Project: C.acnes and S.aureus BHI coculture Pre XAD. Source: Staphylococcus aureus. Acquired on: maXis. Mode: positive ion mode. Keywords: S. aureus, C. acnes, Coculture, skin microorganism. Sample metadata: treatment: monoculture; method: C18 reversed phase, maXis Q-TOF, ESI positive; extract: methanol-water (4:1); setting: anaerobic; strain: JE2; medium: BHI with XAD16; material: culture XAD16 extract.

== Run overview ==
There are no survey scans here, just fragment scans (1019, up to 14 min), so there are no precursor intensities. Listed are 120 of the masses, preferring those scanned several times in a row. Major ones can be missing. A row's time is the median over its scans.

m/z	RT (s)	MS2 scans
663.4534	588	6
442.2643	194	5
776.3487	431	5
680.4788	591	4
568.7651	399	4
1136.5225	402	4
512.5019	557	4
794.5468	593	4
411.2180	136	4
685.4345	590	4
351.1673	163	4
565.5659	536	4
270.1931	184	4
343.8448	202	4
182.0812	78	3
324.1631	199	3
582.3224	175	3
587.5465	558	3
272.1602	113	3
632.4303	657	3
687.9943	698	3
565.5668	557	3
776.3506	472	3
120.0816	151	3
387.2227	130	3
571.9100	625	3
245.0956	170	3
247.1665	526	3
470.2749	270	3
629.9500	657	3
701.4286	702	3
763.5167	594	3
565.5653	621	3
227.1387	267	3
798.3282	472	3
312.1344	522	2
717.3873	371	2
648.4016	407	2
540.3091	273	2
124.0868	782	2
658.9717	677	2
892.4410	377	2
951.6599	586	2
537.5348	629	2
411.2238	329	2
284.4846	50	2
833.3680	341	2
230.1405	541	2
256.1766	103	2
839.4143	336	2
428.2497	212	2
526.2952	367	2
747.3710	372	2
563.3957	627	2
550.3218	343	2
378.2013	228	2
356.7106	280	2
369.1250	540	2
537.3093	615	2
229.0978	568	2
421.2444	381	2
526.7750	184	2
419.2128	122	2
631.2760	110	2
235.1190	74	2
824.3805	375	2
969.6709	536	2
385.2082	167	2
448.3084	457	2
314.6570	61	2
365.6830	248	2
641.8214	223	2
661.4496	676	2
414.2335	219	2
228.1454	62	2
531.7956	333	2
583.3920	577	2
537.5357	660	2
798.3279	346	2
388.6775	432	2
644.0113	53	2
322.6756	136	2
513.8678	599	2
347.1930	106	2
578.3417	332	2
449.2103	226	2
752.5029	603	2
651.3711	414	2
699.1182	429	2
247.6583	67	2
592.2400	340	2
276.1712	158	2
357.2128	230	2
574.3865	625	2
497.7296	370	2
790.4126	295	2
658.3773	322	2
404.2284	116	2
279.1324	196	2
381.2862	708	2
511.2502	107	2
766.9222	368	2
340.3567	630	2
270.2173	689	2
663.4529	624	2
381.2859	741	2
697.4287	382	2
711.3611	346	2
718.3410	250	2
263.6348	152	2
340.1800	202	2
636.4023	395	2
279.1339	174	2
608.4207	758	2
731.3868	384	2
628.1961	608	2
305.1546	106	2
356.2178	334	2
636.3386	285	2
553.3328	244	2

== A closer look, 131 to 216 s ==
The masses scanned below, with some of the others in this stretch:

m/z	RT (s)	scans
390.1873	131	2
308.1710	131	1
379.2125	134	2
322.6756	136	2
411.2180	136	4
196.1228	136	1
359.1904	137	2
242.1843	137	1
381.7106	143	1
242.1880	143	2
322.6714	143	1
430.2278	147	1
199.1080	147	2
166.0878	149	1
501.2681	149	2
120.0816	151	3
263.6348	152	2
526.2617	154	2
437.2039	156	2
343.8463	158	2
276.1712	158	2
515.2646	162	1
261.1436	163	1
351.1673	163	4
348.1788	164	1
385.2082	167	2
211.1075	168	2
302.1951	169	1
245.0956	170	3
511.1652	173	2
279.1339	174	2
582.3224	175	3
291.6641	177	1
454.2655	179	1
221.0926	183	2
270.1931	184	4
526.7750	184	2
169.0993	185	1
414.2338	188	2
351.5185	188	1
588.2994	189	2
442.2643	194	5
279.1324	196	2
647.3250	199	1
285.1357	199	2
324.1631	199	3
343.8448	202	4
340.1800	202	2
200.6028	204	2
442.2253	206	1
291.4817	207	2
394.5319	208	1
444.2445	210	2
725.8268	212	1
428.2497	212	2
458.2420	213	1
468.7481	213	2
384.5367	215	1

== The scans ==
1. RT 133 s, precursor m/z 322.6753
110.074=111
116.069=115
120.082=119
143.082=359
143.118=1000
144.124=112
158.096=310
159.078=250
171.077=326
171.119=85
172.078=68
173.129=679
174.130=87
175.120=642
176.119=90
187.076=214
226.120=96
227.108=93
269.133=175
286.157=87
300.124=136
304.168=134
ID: No formula scored well. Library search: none.

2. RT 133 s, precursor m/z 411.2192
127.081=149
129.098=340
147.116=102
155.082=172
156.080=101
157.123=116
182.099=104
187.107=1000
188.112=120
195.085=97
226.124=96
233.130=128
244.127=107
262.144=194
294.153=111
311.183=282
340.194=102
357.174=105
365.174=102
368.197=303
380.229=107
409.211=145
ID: By mass alone: 157.123 C9H17O2+, 156.080 C11H10N+, 147.116 C11H15+. No formula scored well. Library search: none.

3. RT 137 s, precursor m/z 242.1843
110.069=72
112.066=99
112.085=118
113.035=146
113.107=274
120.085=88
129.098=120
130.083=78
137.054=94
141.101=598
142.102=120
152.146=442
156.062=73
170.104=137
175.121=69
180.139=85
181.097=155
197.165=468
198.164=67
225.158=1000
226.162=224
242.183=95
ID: Losses from the precursor: NH3 to 225.158. By mass alone: 113.107 C6H13N2+. No formula scored well. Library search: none.

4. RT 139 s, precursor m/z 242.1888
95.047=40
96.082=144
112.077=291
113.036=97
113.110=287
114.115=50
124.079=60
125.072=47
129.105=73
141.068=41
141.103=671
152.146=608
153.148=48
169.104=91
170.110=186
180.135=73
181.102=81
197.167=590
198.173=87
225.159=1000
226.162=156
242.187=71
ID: Losses from the precursor: CH3NO to 197.167. By mass alone: 141.103 C7H13N2O+, 112.077 C6H10NO+. No formula scored well. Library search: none.

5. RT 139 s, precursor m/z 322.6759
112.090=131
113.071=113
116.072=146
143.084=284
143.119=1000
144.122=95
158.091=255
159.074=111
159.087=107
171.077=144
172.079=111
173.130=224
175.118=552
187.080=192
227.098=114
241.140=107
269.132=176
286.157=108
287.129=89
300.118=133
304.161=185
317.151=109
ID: By mass alone: 113.071 C5H9N2O+. No formula scored well. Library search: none.

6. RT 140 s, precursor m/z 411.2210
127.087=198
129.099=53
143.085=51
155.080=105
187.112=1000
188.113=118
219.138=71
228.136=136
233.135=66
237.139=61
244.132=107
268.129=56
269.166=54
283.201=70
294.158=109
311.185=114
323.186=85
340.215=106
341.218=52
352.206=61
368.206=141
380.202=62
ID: By mass alone: 143.085 C11H11+, 127.087 C6H11N2O+. No formula scored well. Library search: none.

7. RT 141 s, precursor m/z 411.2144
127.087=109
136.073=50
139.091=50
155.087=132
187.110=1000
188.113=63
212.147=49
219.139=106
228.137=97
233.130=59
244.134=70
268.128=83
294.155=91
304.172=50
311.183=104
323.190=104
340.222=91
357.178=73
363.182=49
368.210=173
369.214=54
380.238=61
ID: Losses from the precursor: HNCO to 368.210. By mass alone: 127.087 C6H11N2O+. No formula scored well. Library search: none.

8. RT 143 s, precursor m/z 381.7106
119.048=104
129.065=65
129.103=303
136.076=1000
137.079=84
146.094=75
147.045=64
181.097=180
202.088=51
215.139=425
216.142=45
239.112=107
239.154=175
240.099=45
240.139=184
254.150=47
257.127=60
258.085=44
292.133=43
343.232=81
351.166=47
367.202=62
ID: By mass alone: 136.076 C8H10NO+, 129.103 C6H13N2O+. No formula scored well. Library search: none.

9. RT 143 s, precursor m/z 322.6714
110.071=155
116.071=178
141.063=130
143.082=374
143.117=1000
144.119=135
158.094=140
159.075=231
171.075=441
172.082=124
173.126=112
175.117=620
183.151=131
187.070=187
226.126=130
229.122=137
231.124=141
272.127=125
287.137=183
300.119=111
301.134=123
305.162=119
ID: By mass alone: 116.071 C5H10NO2+, 110.071 C5H8N3+. No formula scored well. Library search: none.

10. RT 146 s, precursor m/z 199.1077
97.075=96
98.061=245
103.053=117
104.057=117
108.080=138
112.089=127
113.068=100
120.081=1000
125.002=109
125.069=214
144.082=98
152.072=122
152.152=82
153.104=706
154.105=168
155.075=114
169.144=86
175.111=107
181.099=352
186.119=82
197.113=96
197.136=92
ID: Ion formula C9H15N2O3+; adduct and structure open.

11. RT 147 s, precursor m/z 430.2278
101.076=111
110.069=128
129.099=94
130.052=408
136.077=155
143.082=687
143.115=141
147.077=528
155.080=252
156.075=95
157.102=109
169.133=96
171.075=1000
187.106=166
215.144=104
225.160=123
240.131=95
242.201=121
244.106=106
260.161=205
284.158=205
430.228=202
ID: Ion C18H32N5O7+, likely [M+H]+ of C18H31N5O7; structure open.
Peak assignments:
  m/z 143.082 C6H11N2O2+
  m/z 147.077 C5H11N2O3+
  m/z 155.080 C5H9N5O+•
  m/z 169.133 C9H17N2O+
  m/z 171.075 C5H9N5O2+•
  m/z 215.144 C15H19O+
  m/z 225.160 C12H21N2O2+
  m/z 240.131 C6H18N5O5+
  m/z 244.106 C10H16N2O5+•
  m/z 260.161 C11H22N3O4+
  m/z 430.228 precursor

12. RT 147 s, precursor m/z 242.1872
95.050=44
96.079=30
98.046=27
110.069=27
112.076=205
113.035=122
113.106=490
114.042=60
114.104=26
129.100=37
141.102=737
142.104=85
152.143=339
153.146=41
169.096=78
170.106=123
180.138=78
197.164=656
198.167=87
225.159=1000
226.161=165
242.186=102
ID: Ion C12H24N3O2+, likely [M+H]+ of C12H23N3O2; structure open.
Peak assignments:
  m/z 95.050 C6H7O+
  m/z 112.076 C6H10NO+
  m/z 113.035 C4H5N2O2+
  m/z 113.106 C6H13N2+
  m/z 141.102 C7H13N2O+
  m/z 152.143 C10H18N+ (loss of C2H6N2O2)
  m/z 169.096 C8H13N2O2+ (loss of C4H11N)
  m/z 180.138 C11H18NO+ (loss of CH6N2O)
  m/z 225.159 C12H21N2O2+ (loss of NH3)
  m/z 242.186 precursor
Possible structures for C12H23N3O2 [M+H]+ (probability):
  3-(4-aminobutyl)-6-(2-methylpropyl)piperazine-2,5-dione, CC(C)CC1NC(=O)C(CCCCN)NC1=O (25%)
  3-(4-aminobutyl)-6-[(2S)-butan-2-yl]piperazine-2,5-dione, CCC(C)C1NC(=O)C(CCCCN)NC1=O (in silico) (6%)
  not listed (69%)

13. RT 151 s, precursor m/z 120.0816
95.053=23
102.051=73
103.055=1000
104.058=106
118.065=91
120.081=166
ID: Losses from the precursor: NH3 to 103.055. By mass alone: 118.065 C8H8N+, 103.055 C8H7+. No formula scored well. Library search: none.

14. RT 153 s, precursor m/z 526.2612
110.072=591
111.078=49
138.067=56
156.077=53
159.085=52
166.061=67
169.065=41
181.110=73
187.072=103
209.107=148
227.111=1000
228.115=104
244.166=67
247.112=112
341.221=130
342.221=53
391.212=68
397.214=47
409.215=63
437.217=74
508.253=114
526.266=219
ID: [M+H]+ of C22H35N7O8; a weak lead is CC(C)CC(NC(=O)CNC(=O)C(N)CCC(=O)O)C(=O)NC(Cc1cnc[nH]1)C(=O)NC(C)C(=O)O or something close to it. Likely class: Polypeptides.
Peak assignments:
  m/z 110.072 C5H8N3+
  m/z 138.067 C6H8N3O+
  m/z 156.077 C6H10N3O2+
  m/z 166.061 C7H8N3O2+
  m/z 169.065 C12H9O+
  m/z 209.107 C14H13N2+
  m/z 244.166 C11H22N3O3+
  m/z 508.253 C22H34N7O7+ (loss of H2O)
  m/z 526.266 precursor
Possible structures for C22H35N7O8 [M+H]+ (probability):
  CC(C)CC(NC(=O)CNC(=O)C(N)CCC(=O)O)C(=O)NC(Cc1cnc[nH]1)C(=O)NC(C)C(=O)O (24%)
  CCC(C)C(NC(=O)CNC(=O)C(N)CCC(=O)O)C(=O)NC(Cc1cnc[nH]1)C(=O)NC(C)C(=O)O (in silico) (3%)
  not listed (73%)

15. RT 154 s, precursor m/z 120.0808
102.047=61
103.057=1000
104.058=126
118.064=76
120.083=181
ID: Ion formula C8H10N+; adduct and structure open. A better scan would help confirm this.

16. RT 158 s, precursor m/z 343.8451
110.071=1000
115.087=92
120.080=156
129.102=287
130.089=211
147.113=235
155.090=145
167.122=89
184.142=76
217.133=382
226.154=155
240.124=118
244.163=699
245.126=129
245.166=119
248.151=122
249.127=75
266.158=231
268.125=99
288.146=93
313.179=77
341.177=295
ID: By mass alone: 120.080 C8H10N+, 115.087 C5H11N2O+. No formula scored well. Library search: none.

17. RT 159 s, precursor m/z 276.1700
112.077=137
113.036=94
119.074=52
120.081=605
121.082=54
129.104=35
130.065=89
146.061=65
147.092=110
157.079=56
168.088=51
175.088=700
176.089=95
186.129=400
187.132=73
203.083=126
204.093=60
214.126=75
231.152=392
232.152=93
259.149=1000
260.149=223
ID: By mass alone: 147.092 C9H11N2+, 130.065 C9H8N+, 120.081 C8H10N+. No formula scored well. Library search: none.

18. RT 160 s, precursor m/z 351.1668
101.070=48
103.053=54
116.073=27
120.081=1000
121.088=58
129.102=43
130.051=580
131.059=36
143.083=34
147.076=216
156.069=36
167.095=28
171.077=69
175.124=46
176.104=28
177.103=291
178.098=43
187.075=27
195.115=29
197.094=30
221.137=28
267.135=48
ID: [M+H]+ of C16H22N4O5; a weak lead is Gly-Phe-Gln, NCC(=O)NC(Cc1ccccc1)C(=O)NC(CCC(N)=O)C(=O)O or something close to it.
Peak assignments:
  m/z 101.070 C4H9N2O+
  m/z 120.081 C8H10N+
  m/z 129.102 C6H13N2O+
  m/z 147.076 C5H11N2O3+
  m/z 171.077 C7H11N2O3+
  m/z 175.124 C11H15N2+
  m/z 177.103 C10H13N2O+
  m/z 178.098 C9H12N3O+
  m/z 267.135 C13H19N2O4+ (loss of C3H4N2O)

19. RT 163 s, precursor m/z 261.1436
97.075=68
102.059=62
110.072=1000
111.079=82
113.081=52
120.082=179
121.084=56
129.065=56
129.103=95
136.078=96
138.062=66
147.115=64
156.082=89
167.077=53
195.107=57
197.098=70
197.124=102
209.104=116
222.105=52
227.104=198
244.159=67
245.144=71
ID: Ion C11H21N2O5+, likely [M+H]+ of C11H20N2O5; structure open. Likely class: Carboxylic acids and derivatives. A better scan would help confirm this.
Peak assignments:
  m/z 129.065 C5H9N2O2+
  m/z 129.103 C6H13N2O+
  m/z 209.104 C11H15NO3+•

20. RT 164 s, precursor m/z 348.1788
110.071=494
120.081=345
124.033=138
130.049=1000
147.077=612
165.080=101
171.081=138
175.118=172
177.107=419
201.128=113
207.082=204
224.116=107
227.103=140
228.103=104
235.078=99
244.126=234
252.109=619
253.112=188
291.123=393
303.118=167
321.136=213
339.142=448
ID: By mass alone: 130.049 C5H8NO3+, 120.081 C8H10N+, 110.071 C5H8N3+. No formula scored well. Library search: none.

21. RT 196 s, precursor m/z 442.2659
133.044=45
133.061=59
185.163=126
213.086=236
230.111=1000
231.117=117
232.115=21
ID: Ion C20H36N5O6+, likely [M+H]+ of C20H35N5O6; structure open.

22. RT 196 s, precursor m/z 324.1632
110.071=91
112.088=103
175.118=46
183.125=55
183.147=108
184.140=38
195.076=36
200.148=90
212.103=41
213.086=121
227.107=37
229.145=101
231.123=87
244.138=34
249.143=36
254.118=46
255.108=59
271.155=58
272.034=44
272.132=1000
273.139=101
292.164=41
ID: By mass alone: 110.071 C5H8N3+. Candidate ion formulas, none certain: C17H26NO3S+ 0.10. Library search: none.

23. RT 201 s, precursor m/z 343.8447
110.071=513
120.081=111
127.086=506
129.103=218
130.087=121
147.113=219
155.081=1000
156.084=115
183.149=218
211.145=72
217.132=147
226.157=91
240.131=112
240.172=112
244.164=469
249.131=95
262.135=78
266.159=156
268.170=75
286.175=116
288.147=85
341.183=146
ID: By mass alone: 130.087 C6H12NO2+, 129.103 C6H13N2O+, 120.081 C8H10N+, 110.071 C5H8N3+. No formula scored well. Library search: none.

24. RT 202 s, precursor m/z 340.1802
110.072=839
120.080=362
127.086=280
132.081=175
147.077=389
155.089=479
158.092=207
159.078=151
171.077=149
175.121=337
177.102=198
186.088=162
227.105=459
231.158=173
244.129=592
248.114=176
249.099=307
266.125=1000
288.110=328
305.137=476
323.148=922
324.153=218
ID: By mass alone: 158.092 C6H12N3O2+, 132.081 C9H10N+, 120.080 C8H10N+. No formula scored well. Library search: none.

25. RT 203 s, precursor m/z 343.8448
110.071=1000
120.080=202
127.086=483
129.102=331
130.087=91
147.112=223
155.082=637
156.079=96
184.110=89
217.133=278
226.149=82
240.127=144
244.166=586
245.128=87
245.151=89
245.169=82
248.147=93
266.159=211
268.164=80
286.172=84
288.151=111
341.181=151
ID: By mass alone: 130.087 C6H12NO2+, 110.071 C5H8N3+. No formula scored well. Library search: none.

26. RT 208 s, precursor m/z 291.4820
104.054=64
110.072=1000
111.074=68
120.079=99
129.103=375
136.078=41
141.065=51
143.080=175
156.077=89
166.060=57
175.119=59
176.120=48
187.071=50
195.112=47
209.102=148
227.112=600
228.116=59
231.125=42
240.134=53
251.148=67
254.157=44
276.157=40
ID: No formula scored well. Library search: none.

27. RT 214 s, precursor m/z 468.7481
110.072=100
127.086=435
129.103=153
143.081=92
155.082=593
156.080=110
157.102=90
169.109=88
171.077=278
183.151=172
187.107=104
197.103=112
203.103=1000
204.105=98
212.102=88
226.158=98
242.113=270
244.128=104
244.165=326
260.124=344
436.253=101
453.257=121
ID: By mass alone: 157.102 C12H13+, 156.080 C11H10N+, 143.081 C6H11N2O2+, 129.103 C6H13N2O+. No formula scored well. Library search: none.

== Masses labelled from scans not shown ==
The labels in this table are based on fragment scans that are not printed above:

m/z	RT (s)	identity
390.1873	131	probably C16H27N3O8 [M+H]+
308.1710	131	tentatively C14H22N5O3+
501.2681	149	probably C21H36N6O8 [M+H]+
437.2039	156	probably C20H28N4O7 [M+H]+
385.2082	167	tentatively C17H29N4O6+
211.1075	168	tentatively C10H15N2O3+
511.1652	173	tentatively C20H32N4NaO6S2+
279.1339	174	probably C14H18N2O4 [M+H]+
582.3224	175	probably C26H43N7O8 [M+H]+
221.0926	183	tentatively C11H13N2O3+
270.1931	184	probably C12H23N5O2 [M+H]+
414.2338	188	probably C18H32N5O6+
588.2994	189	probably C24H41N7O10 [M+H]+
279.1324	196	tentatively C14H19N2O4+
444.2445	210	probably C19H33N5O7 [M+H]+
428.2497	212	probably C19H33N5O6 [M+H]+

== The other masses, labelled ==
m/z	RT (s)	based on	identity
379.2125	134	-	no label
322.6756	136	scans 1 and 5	no label
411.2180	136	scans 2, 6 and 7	no label
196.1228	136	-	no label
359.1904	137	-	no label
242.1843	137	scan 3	no label
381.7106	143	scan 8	no label
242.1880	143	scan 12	probably C12H23N3O2 [M+H]+
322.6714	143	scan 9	no label
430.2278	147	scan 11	probably C18H31N5O7 [M+H]+
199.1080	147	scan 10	probably C9H15N2O3+
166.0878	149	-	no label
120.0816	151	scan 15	probably C8H10N+
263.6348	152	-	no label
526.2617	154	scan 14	tentatively CC(C)CC(NC(=O)CNC(=O)C(N)CCC(=O)O)C(=O)NC(Cc1cnc[nH]1)C(=O)NC(C)C(=O)O or an isomer, C22H35N7O8 [M+H]+
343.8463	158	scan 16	no label
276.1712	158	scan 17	no label
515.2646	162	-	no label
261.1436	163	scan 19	probably C11H20N2O5 [M+H]+
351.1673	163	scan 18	tentatively Gly-Phe-Gln or an isomer, C16H22N4O5 [M+H]+
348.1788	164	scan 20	no label
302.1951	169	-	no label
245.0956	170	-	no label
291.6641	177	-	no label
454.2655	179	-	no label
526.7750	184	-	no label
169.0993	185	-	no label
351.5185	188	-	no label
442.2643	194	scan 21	probably C20H35N5O6 [M+H]+
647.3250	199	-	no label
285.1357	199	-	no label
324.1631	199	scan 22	no label
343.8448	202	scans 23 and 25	no label
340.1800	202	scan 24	no label
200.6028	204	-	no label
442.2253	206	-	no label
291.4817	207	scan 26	no label
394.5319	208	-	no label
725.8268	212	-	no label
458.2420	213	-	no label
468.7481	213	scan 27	no label
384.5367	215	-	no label